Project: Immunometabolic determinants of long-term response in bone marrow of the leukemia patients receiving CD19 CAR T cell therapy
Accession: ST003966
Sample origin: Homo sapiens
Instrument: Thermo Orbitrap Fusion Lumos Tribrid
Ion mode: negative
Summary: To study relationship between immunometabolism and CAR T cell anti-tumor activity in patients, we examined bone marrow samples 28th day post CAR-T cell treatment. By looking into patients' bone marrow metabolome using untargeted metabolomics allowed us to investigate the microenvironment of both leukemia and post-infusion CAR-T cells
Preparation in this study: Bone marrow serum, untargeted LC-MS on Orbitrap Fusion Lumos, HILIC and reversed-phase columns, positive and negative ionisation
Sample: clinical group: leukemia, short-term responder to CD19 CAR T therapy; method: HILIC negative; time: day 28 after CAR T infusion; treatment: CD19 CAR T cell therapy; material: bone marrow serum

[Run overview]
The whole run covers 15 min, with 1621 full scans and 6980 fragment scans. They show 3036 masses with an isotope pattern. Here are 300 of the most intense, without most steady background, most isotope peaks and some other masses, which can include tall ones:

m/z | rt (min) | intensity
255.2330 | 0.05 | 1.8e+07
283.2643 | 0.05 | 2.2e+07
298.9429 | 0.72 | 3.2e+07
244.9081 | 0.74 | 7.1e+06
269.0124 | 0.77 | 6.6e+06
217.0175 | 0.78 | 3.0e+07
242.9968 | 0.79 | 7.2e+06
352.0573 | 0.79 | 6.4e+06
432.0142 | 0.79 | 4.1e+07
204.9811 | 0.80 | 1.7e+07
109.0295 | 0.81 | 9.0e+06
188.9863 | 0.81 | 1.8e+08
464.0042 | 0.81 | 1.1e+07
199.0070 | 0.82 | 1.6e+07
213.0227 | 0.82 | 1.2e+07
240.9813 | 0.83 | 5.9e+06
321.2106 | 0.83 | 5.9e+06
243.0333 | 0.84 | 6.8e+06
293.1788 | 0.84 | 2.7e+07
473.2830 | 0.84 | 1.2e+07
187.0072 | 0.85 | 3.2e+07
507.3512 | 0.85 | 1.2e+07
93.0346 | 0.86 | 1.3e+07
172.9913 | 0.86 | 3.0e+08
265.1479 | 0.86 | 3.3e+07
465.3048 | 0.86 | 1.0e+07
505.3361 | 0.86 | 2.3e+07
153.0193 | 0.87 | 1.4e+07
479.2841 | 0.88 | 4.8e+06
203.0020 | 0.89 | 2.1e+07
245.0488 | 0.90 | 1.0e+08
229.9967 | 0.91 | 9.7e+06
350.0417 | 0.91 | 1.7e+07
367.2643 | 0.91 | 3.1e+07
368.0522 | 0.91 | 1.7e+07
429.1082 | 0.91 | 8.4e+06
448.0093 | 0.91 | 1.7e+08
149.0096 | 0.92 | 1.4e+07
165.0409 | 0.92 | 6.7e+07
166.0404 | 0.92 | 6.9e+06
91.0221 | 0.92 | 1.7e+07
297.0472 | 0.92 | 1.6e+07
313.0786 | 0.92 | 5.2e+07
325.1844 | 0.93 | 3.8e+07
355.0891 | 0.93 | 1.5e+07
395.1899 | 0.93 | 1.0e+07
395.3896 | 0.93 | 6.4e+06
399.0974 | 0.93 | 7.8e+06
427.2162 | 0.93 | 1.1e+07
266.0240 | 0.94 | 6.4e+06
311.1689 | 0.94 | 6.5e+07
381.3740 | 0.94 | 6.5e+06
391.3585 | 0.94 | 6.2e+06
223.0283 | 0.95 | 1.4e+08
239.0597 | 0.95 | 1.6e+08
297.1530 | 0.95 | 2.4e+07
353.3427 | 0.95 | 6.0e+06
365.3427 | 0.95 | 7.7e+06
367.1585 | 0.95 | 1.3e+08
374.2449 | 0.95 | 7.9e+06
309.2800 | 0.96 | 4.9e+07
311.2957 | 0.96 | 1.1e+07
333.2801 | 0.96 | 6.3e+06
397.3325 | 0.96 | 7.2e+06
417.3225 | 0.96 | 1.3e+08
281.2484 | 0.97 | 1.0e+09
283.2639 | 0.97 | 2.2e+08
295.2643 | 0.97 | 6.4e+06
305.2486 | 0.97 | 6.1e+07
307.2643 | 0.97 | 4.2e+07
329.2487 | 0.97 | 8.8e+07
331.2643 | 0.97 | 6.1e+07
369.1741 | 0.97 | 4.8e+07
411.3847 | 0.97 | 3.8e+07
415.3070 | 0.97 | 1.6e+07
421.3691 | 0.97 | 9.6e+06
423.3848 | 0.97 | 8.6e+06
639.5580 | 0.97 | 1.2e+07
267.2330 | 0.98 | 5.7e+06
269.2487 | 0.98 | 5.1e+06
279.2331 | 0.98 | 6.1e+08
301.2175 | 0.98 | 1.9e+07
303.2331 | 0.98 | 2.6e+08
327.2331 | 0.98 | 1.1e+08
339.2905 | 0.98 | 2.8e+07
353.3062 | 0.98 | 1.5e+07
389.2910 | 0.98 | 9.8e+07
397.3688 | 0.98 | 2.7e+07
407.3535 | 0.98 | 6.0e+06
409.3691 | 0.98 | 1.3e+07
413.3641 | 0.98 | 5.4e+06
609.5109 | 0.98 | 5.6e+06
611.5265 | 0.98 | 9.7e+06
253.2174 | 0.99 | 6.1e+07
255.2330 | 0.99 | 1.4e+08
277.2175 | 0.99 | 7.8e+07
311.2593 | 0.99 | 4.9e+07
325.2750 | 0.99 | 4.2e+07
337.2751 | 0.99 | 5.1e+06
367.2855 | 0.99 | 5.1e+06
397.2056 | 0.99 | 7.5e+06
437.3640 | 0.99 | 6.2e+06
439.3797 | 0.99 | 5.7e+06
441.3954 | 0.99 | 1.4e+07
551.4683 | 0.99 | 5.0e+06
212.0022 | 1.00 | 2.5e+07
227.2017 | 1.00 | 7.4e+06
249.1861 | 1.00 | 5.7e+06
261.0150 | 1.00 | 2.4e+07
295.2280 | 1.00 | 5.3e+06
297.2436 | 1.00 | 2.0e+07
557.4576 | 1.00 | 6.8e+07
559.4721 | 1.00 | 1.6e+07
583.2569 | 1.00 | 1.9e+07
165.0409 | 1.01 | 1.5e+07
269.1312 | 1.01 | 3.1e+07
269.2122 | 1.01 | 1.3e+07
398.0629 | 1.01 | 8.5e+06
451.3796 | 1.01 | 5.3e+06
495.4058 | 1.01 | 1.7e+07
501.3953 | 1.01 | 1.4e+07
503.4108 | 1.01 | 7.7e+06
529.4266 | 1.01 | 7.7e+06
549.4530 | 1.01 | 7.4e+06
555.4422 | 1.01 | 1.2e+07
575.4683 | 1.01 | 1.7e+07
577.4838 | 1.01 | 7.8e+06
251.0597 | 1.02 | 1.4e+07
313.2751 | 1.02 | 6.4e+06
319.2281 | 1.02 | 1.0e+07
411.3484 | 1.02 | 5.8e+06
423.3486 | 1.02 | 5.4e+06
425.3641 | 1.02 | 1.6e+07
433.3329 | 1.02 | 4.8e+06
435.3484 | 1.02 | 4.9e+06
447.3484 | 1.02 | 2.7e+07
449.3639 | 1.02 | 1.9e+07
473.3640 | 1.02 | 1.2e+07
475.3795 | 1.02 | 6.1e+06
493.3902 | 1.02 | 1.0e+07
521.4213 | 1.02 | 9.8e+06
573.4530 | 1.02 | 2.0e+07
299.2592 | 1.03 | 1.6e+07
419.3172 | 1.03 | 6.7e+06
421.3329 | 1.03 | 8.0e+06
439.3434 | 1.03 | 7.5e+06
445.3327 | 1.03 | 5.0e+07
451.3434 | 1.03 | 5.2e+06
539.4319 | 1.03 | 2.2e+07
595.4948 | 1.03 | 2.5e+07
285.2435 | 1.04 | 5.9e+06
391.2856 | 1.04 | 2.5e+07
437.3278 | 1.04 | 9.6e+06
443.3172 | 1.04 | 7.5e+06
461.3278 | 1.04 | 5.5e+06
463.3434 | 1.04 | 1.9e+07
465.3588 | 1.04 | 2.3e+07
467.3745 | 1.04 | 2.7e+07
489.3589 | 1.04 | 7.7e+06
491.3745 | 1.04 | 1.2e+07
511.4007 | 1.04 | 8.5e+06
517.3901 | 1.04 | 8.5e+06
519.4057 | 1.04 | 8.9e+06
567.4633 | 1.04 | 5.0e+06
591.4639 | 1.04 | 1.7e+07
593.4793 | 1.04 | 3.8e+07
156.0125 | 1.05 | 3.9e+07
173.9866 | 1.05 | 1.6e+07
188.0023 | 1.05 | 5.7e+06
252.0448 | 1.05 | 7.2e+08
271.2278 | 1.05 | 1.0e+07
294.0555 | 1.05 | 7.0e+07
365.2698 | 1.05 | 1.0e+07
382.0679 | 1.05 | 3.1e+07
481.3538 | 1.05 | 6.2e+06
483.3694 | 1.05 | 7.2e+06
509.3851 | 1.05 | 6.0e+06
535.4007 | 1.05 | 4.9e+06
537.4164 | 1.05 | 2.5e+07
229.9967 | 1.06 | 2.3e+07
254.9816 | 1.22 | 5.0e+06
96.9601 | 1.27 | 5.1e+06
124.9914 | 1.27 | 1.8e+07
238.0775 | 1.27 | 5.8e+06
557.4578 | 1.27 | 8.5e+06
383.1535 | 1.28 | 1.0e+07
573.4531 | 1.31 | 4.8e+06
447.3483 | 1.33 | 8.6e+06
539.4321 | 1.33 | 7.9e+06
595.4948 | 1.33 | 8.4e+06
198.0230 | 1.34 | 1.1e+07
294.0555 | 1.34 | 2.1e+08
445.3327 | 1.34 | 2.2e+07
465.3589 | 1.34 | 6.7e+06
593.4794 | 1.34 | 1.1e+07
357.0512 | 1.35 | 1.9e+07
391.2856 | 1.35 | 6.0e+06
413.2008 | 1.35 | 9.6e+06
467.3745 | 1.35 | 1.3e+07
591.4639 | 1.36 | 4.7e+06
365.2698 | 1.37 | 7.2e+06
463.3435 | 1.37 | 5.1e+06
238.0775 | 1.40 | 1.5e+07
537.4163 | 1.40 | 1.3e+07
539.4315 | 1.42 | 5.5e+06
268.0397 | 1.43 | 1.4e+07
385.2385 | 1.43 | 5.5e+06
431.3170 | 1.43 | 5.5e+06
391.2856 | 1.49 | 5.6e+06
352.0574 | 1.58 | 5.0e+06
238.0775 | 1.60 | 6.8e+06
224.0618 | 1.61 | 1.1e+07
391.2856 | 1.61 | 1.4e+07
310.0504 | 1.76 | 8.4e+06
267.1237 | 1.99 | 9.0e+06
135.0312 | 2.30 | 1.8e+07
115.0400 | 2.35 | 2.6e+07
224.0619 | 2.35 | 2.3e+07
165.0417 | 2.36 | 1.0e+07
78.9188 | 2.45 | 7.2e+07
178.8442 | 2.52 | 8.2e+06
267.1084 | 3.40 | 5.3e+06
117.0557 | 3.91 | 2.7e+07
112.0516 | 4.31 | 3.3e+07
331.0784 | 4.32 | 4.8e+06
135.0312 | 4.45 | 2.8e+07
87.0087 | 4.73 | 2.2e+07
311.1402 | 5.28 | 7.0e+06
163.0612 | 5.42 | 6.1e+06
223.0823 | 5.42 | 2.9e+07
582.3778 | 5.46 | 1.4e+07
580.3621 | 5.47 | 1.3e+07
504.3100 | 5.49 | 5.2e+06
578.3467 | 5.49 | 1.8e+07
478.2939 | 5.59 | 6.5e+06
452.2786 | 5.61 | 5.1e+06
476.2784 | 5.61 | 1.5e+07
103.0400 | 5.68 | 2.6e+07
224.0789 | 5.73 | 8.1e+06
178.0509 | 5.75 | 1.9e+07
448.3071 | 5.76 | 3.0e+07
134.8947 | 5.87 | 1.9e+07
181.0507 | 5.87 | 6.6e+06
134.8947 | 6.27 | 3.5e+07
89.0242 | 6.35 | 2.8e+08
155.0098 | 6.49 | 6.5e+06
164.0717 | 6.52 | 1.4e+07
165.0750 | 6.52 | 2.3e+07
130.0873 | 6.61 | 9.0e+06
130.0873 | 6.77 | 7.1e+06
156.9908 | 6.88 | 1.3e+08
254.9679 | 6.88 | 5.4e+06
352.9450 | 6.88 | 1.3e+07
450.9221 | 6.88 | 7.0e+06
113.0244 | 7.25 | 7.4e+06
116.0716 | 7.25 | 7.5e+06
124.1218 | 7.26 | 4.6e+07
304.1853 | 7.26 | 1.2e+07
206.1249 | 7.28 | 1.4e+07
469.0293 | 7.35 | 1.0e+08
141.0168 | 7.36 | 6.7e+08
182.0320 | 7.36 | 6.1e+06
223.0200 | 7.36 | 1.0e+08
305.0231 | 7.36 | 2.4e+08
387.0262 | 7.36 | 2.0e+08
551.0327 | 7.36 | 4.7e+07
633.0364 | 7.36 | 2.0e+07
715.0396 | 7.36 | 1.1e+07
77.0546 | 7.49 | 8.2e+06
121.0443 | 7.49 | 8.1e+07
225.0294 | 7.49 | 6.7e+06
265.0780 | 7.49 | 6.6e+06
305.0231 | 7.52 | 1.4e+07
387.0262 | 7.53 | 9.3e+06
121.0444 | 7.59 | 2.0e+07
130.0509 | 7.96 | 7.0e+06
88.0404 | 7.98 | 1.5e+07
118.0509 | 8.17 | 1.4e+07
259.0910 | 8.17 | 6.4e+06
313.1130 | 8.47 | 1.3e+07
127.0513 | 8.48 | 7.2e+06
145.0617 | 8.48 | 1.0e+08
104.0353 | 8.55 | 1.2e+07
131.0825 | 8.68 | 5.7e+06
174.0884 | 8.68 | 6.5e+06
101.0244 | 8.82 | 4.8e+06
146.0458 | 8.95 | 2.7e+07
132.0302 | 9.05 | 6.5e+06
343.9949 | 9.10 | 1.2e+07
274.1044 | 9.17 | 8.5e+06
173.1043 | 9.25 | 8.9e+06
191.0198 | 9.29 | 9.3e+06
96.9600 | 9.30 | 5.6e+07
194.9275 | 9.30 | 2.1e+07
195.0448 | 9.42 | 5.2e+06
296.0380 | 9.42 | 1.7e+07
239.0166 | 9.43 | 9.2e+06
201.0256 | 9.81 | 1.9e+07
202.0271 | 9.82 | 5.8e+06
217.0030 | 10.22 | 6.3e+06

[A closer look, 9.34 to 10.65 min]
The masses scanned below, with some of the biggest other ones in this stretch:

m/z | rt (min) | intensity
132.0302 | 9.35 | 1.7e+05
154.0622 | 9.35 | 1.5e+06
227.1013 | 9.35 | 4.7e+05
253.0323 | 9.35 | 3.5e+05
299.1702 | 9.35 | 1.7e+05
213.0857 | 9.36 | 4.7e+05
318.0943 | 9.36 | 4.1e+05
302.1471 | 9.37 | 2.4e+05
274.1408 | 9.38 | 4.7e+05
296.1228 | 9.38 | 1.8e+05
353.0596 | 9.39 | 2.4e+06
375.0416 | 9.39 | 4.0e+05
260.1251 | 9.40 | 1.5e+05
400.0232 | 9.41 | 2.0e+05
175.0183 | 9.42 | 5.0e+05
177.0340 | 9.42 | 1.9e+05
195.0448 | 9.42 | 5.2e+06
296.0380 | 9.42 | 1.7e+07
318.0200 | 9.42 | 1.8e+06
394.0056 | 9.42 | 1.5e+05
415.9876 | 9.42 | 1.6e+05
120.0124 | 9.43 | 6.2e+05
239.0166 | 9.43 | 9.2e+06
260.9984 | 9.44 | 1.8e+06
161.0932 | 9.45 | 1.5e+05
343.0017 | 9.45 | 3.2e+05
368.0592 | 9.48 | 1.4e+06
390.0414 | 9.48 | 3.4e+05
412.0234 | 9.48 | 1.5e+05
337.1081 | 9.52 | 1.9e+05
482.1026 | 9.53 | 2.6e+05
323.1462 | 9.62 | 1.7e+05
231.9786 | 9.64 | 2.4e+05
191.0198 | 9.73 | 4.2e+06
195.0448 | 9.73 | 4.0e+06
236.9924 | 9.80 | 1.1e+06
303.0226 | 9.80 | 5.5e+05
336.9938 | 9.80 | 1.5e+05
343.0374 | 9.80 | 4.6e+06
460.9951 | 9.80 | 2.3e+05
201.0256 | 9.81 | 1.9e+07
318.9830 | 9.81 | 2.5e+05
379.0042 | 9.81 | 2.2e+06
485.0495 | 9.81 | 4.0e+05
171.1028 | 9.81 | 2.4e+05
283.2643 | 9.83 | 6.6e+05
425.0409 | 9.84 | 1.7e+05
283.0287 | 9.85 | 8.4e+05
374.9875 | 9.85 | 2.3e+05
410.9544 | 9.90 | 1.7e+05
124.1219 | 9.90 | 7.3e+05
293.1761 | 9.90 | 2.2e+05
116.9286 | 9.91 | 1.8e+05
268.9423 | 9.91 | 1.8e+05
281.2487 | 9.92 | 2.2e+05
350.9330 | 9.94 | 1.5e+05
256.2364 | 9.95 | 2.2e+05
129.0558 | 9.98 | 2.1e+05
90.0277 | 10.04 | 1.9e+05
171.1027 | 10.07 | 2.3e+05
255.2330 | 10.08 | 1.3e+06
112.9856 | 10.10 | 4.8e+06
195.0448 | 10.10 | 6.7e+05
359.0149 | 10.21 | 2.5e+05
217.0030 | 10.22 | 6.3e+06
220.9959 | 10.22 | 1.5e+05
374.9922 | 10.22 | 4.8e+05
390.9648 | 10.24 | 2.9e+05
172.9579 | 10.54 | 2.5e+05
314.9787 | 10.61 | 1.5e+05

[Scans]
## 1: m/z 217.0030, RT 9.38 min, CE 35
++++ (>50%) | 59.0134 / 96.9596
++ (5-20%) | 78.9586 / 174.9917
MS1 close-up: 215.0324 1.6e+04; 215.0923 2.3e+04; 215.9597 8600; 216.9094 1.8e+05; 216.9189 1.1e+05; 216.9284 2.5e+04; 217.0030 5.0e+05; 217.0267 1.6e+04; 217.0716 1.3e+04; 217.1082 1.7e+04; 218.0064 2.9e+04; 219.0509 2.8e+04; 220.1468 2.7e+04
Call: Likely inorganic or metal-containing ion. A better scan would help confirm this. Estimated probability 0.78.

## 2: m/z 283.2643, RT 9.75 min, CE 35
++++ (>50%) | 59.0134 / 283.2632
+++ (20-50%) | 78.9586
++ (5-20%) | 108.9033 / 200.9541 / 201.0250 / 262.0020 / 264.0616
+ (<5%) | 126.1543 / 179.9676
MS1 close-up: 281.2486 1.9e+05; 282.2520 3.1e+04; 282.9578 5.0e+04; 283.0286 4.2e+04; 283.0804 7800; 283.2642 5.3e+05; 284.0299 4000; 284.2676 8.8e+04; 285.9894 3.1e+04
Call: [M-H]- of C18H36O2; a weak lead is stearic acid, CCCCCCCCCCCCCCCCCC(=O)O or something close to it. Estimated probability 0.67.
Ranked candidates for C18H36O2 [M-H]-:
  stearic acid, CCCCCCCCCCCCCCCCCC(=O)O (0.33)
  something else (0.67)
Fragment ions:
  59.0134 C2H3O2-
  283.2632 precursor

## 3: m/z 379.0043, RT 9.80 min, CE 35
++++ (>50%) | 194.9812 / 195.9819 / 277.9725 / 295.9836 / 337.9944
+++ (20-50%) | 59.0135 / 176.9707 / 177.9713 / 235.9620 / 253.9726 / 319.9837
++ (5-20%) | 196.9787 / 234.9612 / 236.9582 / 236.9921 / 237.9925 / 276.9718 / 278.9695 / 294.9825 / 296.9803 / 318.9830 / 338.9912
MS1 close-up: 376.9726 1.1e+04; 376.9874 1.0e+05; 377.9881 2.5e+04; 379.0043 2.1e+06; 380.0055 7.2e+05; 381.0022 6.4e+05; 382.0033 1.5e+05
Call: Likely inorganic or metal-containing ion. Estimated probability 0.80.

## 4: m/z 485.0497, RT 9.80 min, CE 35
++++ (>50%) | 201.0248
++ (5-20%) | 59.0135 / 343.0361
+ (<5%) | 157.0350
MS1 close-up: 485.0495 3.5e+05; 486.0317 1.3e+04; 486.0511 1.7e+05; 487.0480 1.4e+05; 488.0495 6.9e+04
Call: Fragments with one fitting formula: 59.0135 C2H3O2-. Ranked ion formulas (unconfirmed): C20H18ClO12-, score 0.23. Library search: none.

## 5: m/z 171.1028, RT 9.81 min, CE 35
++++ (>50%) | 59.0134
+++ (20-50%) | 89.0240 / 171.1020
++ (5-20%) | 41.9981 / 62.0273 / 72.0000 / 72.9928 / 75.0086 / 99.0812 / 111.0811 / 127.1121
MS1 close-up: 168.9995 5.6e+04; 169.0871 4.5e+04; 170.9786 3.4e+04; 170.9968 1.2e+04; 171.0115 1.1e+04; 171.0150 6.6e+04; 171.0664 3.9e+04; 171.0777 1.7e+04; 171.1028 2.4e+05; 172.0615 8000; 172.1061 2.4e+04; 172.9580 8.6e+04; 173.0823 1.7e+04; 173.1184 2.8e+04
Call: [M-H]- of C9H16O3; best candidate, uncertain: 3-Hexenyl lactate, CCC=CCCOC(=O)C(C)O. Estimated probability 0.66.
Ranked candidates for C9H16O3 [M-H]-:
  3-Hexenyl lactate, CCC=CCCOC(=O)C(C)O (0.66)
  something else (0.34)
Fragment ions:
  59.0134 C2H3O2-
  72.9928 C2HO3- loss of C7H14
  75.0086 C2H3O3- loss of C7H12
  89.0240 C3H5O3- loss of C6H10
  99.0812 C6H11O- loss of C3H4O2
  111.0811 C7H11O- loss of C2H4O2
  127.1121 C8H15O- loss of CO2
  171.1020 precursor

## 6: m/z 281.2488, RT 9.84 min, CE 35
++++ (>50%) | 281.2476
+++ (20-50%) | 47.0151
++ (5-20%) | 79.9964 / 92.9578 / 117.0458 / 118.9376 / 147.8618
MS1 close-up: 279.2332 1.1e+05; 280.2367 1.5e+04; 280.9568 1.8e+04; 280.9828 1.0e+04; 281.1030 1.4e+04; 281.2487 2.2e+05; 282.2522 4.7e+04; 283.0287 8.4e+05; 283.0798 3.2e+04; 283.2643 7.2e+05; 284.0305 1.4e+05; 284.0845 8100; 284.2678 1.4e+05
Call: Best ion formula, uncertain: C18H33O2-.

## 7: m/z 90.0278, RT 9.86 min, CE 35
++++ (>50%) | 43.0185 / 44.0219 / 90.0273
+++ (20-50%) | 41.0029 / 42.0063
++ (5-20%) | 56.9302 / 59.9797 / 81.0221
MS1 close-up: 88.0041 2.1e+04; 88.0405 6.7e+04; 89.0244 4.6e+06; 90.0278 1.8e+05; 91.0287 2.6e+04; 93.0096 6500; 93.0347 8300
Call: Ion formula C3H5O3-; adduct and structure open. What was isolated is the M+1 isotope of that ion.

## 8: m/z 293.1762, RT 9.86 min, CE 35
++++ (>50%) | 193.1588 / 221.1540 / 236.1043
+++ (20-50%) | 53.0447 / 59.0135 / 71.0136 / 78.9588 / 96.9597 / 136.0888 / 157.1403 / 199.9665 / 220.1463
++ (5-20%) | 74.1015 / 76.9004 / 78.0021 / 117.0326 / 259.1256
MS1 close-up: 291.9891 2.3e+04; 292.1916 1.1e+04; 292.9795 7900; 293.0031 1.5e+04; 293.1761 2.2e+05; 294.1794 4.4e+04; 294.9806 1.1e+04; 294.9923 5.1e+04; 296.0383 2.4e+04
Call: [M-H]- of C17H26O4; probably CC(C)(C)C1=CC(O)(CCC(=O)O)C=C(C(C)(C)C)C1=O or a near isomer. Estimated probability 0.76.
Ranked candidates for C17H26O4 [M-H]-:
  CC(C)(C)C1=CC(O)(CCC(=O)O)C=C(C(C)(C)C)C1=O (0.41)
  something else (0.59)
Fragment ions:
  59.0135 C2H3O2-
  71.0136 C3H3O2-
  136.0888 C9H12O-•
  193.1588 C13H21O-
  220.1463 C14H20O2-•
  221.1540 C14H21O2- loss of C3H4O2
  236.1043 C13H16O4-•

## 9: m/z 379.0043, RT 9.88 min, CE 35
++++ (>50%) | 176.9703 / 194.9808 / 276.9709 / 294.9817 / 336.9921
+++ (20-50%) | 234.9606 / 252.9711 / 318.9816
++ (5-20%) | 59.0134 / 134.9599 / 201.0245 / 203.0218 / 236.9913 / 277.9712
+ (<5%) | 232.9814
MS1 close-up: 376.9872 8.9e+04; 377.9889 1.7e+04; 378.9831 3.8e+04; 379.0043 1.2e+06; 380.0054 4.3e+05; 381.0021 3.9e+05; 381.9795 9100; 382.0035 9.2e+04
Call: Likely inorganic or metal-containing ion. Estimated probability 0.80.

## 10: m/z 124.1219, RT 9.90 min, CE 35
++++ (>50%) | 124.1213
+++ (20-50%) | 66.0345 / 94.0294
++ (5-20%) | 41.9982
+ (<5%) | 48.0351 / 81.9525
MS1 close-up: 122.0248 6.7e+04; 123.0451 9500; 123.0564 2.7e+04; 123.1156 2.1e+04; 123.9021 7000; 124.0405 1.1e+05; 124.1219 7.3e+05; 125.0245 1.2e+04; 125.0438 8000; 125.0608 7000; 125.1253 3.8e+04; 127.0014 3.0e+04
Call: Formula: undetermined. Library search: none.

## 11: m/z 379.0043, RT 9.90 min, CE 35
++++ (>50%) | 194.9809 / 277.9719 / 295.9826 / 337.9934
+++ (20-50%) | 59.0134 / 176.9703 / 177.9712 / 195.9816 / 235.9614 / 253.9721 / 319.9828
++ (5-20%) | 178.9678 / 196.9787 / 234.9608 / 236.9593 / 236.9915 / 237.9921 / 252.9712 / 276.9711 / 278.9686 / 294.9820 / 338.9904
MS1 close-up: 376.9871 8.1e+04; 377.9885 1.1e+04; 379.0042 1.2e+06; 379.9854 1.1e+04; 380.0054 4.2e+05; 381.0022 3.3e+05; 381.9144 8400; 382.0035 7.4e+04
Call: Likely inorganic or metal-containing ion. Estimated probability 0.80.

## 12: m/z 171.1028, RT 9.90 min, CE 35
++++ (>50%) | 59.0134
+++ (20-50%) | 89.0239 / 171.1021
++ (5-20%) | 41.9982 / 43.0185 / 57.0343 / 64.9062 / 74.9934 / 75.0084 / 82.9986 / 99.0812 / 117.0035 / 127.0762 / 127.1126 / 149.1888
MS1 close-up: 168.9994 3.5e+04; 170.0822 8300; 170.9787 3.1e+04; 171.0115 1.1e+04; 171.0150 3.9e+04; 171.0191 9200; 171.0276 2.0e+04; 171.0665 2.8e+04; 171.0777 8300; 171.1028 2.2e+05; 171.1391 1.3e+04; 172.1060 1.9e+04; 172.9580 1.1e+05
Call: [M-H]- of C9H16O3; best candidate, uncertain: 3-Hexenyl lactate, CCC=CCCOC(=O)C(C)O. Estimated probability 0.69.
Ranked candidates for C9H16O3 [M-H]-:
  3-Hexenyl lactate, CCC=CCCOC(=O)C(C)O (0.69)
  something else (0.31)
Fragment ions:
  43.0185 C2H3O-
  57.0343 C3H5O-
  59.0134 C2H3O2-
  75.0084 C2H3O3- loss of C7H12
  89.0239 C3H5O3- loss of C6H10
  99.0812 C6H11O- loss of C3H4O2
  127.0762 C7H11O2- loss of C2H4O
  127.1126 C8H15O- loss of CO2
  171.1021 precursor

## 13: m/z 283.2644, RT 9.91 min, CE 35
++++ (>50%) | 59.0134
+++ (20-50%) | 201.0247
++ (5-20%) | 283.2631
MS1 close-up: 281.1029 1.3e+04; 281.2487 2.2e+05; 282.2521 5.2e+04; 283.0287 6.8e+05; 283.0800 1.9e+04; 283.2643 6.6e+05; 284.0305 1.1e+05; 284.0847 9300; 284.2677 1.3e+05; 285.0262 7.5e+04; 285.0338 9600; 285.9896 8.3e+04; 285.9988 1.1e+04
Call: C18H35O2-; most likely C18H36O2 as [M-H]-. No structure assigned. Estimated probability 0.88. The spectrum may be mixed.
Ranked candidates for C18H36O2 [M-H]-:
  stearic acid, CCCCCCCCCCCCCCCCCC(=O)O (0.21)
  Palmityl acetate, CCCCCCCCCCCCCCCCOC(C)=O (0.07)
  something else (0.72)
Fragment ions:
  59.0134 C2H3O2-
  283.2631 precursor

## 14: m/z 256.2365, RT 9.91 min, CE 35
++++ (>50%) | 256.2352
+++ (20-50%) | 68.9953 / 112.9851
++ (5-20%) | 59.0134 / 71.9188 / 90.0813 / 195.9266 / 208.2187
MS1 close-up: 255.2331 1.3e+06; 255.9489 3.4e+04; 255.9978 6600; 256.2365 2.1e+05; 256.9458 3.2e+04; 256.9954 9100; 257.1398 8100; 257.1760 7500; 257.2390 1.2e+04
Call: Ion formula C16H31O2-; adduct and structure open. What was isolated is the M+1 isotope of that ion.

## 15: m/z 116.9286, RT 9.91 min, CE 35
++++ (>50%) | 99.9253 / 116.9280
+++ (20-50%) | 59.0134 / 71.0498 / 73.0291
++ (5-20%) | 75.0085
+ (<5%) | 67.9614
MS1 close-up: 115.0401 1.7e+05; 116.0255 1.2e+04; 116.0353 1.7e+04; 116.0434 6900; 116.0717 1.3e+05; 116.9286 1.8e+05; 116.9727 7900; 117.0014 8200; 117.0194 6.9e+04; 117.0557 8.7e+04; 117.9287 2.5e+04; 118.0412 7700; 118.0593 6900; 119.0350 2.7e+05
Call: Formula: undetermined. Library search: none.

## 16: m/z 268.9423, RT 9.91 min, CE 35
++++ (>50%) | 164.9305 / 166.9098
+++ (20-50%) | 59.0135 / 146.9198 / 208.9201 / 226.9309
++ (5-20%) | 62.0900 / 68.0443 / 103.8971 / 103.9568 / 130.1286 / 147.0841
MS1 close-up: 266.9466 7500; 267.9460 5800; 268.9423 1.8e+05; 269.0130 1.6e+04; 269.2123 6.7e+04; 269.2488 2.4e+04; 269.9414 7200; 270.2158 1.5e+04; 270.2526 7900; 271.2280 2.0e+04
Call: Likely inorganic or metal-containing ion. Estimated probability 0.80.

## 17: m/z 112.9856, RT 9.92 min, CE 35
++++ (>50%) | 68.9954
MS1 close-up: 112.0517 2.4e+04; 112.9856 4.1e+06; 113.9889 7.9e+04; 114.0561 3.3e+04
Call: Likely Trifluoroacetic acid, O=C(O)C(F)(F)F (C2HF3O2, [M-H]-). Estimated probability 0.76.
Ranked candidates for C2HF3O2 [M-H]-:
  Trifluoroacetic acid, O=C(O)C(F)(F)F (0.76)
  something else (0.24)
Fragment ions:
  68.9954 CF3- loss of CO2

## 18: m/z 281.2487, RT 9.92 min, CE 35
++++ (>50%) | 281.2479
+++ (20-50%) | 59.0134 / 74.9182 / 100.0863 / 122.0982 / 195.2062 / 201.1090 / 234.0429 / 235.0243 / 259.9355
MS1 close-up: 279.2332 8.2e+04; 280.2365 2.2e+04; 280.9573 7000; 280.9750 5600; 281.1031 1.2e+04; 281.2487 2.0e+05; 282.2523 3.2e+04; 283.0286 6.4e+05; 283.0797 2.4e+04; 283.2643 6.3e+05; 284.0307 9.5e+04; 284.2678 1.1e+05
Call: Ion formula C18H33O2-; adduct and structure open. A better scan would help confirm this. Some main peaks are unassigned, so the spectrum may be mixed.

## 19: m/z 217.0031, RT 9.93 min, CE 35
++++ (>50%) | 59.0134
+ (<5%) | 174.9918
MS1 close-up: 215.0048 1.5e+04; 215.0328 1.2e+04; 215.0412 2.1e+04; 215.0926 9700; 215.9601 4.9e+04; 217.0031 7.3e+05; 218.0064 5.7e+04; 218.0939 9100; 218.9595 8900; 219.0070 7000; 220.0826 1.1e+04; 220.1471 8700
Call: Fragments with one fitting formula: 59.0134 C2H3O2-. Ranked ion formulas (unconfirmed): C4H11O6P2-, score 0.19. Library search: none.

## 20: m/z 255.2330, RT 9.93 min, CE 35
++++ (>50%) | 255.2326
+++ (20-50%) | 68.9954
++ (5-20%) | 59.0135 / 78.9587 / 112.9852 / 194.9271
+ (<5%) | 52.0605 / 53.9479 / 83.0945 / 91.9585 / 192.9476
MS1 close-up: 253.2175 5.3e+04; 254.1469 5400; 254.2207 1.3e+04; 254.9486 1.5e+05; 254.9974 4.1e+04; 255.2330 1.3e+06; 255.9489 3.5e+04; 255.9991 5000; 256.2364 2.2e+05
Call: Best ion formula, uncertain: C16H31O2-.

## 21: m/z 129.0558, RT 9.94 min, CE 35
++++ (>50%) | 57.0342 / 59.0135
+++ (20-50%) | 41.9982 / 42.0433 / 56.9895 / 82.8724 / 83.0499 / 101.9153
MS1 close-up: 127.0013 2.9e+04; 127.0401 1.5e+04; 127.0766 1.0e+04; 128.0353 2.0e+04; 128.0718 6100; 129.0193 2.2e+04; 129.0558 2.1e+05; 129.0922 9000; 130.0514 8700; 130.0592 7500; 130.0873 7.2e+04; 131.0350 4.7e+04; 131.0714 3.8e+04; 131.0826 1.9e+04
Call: Ion formula C6H9O3-; adduct and structure open. A better scan would help confirm this. Estimated probability 0.98.
Fragment ions:
  57.0342 C3H5O- loss of C3H4O2
  59.0135 C2H3O2- loss of C4H6O
  83.0499 C5H7O- loss of CH2O2

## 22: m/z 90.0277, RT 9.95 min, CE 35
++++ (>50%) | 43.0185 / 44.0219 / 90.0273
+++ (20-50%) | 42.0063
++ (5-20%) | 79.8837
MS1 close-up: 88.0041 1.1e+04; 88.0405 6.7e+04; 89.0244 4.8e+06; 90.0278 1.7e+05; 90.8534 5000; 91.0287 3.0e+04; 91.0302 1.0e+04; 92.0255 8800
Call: Ion formula C3H5O3-; adduct and structure open. What was isolated is the M+1 isotope of that ion.

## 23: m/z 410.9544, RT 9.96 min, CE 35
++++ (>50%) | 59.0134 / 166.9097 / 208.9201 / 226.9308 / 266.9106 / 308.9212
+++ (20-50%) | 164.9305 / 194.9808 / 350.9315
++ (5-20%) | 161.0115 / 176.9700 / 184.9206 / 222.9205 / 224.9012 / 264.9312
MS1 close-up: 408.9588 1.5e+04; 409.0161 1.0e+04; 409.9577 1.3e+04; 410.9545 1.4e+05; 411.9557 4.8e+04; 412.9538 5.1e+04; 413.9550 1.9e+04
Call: Likely inorganic or metal-containing ion. Estimated probability 0.80.

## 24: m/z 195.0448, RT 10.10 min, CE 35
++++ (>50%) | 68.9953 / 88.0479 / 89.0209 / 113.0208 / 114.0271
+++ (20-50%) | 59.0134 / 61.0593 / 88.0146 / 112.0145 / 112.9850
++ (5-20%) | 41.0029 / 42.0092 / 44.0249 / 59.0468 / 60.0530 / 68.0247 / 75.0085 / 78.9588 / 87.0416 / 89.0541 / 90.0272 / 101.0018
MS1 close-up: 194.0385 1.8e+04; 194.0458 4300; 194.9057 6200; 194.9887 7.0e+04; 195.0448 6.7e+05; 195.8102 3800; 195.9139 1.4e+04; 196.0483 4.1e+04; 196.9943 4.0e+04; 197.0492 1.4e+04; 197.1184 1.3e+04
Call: Fragments with one fitting formula: 75.0085 C2H3O3-, 68.0247 C2H2N3-, 59.0134 C2H3O2-, 41.0029 C2HO-. Formula: undetermined. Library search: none.

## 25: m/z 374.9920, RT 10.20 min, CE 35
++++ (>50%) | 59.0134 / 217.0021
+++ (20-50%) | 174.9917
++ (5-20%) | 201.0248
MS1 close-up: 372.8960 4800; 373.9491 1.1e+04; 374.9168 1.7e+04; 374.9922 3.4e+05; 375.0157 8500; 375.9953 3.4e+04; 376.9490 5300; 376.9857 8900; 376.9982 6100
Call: Fragments with one fitting formula: 59.0134 C2H3O2-. Ranked ion formulas (unconfirmed): C6H17O12P2S-, score 0.11. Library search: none.

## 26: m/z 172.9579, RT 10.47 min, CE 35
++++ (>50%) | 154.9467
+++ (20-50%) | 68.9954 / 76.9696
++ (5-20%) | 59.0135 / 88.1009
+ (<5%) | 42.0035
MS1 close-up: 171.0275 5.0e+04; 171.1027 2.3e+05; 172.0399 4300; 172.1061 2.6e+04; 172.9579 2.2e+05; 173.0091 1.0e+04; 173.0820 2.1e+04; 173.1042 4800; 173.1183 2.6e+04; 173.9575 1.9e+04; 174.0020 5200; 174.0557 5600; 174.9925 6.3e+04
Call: Likely inorganic or metal-containing ion. Estimated probability 0.80.

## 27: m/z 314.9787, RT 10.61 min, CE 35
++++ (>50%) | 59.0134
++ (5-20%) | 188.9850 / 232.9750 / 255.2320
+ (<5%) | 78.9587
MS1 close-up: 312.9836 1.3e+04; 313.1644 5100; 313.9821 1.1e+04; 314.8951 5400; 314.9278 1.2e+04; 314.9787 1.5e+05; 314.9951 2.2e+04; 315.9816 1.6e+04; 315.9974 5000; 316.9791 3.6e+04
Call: Fragments with one fitting formula: 59.0134 C2H3O2-. Ranked ion formulas (unconfirmed): C12H3ClF3N2O3-, score 0.27. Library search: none.

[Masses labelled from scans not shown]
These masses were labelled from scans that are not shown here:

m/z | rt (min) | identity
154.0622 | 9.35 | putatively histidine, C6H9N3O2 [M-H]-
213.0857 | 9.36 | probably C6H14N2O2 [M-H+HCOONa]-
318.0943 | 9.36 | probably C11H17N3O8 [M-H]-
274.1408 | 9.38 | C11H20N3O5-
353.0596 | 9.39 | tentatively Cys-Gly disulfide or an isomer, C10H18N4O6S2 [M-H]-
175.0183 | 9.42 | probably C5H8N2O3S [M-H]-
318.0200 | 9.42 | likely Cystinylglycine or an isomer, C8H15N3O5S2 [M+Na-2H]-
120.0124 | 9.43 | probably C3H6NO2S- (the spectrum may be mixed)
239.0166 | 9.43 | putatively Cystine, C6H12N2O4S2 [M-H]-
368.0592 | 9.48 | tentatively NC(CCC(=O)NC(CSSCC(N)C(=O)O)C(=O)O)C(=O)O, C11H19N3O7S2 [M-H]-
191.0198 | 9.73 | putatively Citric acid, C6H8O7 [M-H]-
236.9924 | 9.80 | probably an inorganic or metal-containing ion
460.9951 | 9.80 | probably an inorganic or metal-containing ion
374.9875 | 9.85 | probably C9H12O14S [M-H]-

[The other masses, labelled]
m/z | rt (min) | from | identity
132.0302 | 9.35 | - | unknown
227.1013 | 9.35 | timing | probably [M-H+CH3COONa]- of the molecule that gives 213.0857 (C6H14N2O2)
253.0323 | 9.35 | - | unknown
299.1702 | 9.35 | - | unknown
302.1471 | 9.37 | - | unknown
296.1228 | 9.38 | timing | probably [M-H+CH3COONa]- of the molecule that gives 274.1408 (C9H17N3O3)
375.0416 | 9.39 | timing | probably [M+Na-2H]- of the molecule that gives 353.0596 (tentatively Cys-Gly disulfide or an isomer)
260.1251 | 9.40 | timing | probably [M+HCOO]- of the molecule that gives 274.1408 (C9H17N3O3)
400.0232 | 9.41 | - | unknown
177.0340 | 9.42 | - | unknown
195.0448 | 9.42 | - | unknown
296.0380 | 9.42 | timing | probably [M-H]- of the molecule that gives 318.0200 (likely Cystinylglycine or an isomer)
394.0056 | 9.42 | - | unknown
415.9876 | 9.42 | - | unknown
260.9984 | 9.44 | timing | probably [M+Na-2H]- of the molecule that gives 239.0166 (putatively Cystine)
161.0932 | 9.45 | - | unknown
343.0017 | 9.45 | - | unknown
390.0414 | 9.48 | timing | probably [M+Na-2H]- of the molecule that gives 368.0592 (tentatively NC(CCC(=O)NC(CSSCC(N)C(=O)O)C(=O)O)C(=O)O)
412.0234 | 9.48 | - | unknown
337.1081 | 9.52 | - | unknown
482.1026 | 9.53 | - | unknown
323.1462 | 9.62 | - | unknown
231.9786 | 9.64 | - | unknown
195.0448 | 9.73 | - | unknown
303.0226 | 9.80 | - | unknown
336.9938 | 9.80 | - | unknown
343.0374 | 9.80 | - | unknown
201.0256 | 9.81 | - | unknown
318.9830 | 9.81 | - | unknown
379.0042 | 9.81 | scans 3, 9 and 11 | probably an inorganic or metal-containing ion
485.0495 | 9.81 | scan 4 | unknown
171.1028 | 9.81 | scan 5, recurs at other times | tentatively 3-Hexenyl lactate, C9H16O3 [M-H]- (perhaps background, or a peak's tail)
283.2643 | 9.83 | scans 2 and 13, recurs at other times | tentatively stearic acid or an isomer, C18H36O2 [M-H]- (perhaps background, or a peak's tail)
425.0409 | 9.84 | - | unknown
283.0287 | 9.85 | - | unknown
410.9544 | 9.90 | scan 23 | probably an inorganic or metal-containing ion
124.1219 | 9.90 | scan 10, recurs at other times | unknown (perhaps background, or a peak's tail)
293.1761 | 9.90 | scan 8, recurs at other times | likely CC(C)(C)C1=CC(O)(CCC(=O)O)C=C(C(C)(C)C)C1=O or an isomer, C17H26O4 [M-H]-, usually a lab contaminant (perhaps background, or a peak's tail)
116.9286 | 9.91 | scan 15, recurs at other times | unknown (perhaps background, or a peak's tail)
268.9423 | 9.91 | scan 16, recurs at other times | probably an inorganic or metal-containing ion (perhaps background, or a peak's tail)
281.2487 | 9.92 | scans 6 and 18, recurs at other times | tentatively C18H33O2- (perhaps background, or a peak's tail)
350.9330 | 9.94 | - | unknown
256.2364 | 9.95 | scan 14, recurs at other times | perhaps an isotope peak of C16H31O2- (perhaps background, or a peak's tail)
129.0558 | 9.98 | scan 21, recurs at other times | probably C6H9O3- (perhaps background, or a peak's tail)
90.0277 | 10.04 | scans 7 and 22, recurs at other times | perhaps an isotope peak of C3H5O3- (perhaps background, or a peak's tail)
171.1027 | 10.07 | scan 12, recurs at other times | tentatively 3-Hexenyl lactate, C9H16O3 [M-H]- (perhaps background, or a peak's tail)
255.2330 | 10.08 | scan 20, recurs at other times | tentatively C16H31O2- (perhaps background, or a peak's tail)
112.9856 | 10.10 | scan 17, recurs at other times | likely Trifluoroacetic acid, C2HF3O2 [M-H]-, usually a lab contaminant (perhaps background, or a peak's tail)
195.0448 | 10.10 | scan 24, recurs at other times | unknown (perhaps background, or a peak's tail)
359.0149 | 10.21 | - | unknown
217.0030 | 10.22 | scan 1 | probably an inorganic or metal-containing ion
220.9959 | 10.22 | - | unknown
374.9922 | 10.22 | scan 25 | unknown
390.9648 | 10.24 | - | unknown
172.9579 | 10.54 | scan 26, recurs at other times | probably an inorganic or metal-containing ion (perhaps background, or a peak's tail)
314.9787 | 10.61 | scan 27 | unknown

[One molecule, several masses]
- At 9.36 min, 2 masses probably come from one molecule, C6H14N2O2: 213.0857 [M-H+HCOONa]- and 227.1013 [M-H+CH3COONa]-.
- At 9.38 min, 3 masses probably come from one molecule, C9H17N3O3: 274.1408 [M+CH3COO]-, 260.1251 [M+HCOO]- and 296.1228 [M-H+CH3COONa]-.
- At 9.39 min, 2 masses probably come from one molecule, tentatively Cys-Gly disulfide or an isomer (C10H18N4O6S2): 353.0596 [M-H]- and 375.0416 [M+Na-2H]-.
- At 9.42 min, 2 masses probably come from one molecule, likely Cystinylglycine or an isomer (C8H15N3O5S2): 318.0200 [M+Na-2H]- and 296.0380 [M-H]-.
- At 9.43 min, 2 masses probably come from one molecule, putatively Cystine (C6H12N2O4S2): 239.0166 [M-H]- and 260.9984 [M+Na-2H]-.
- At 9.48 min, 2 masses probably come from one molecule, tentatively NC(CCC(=O)NC(CSSCC(N)C(=O)O)C(=O)O)C(=O)O (C11H19N3O7S2): 368.0592 [M-H]- and 390.0414 [M+Na-2H]-.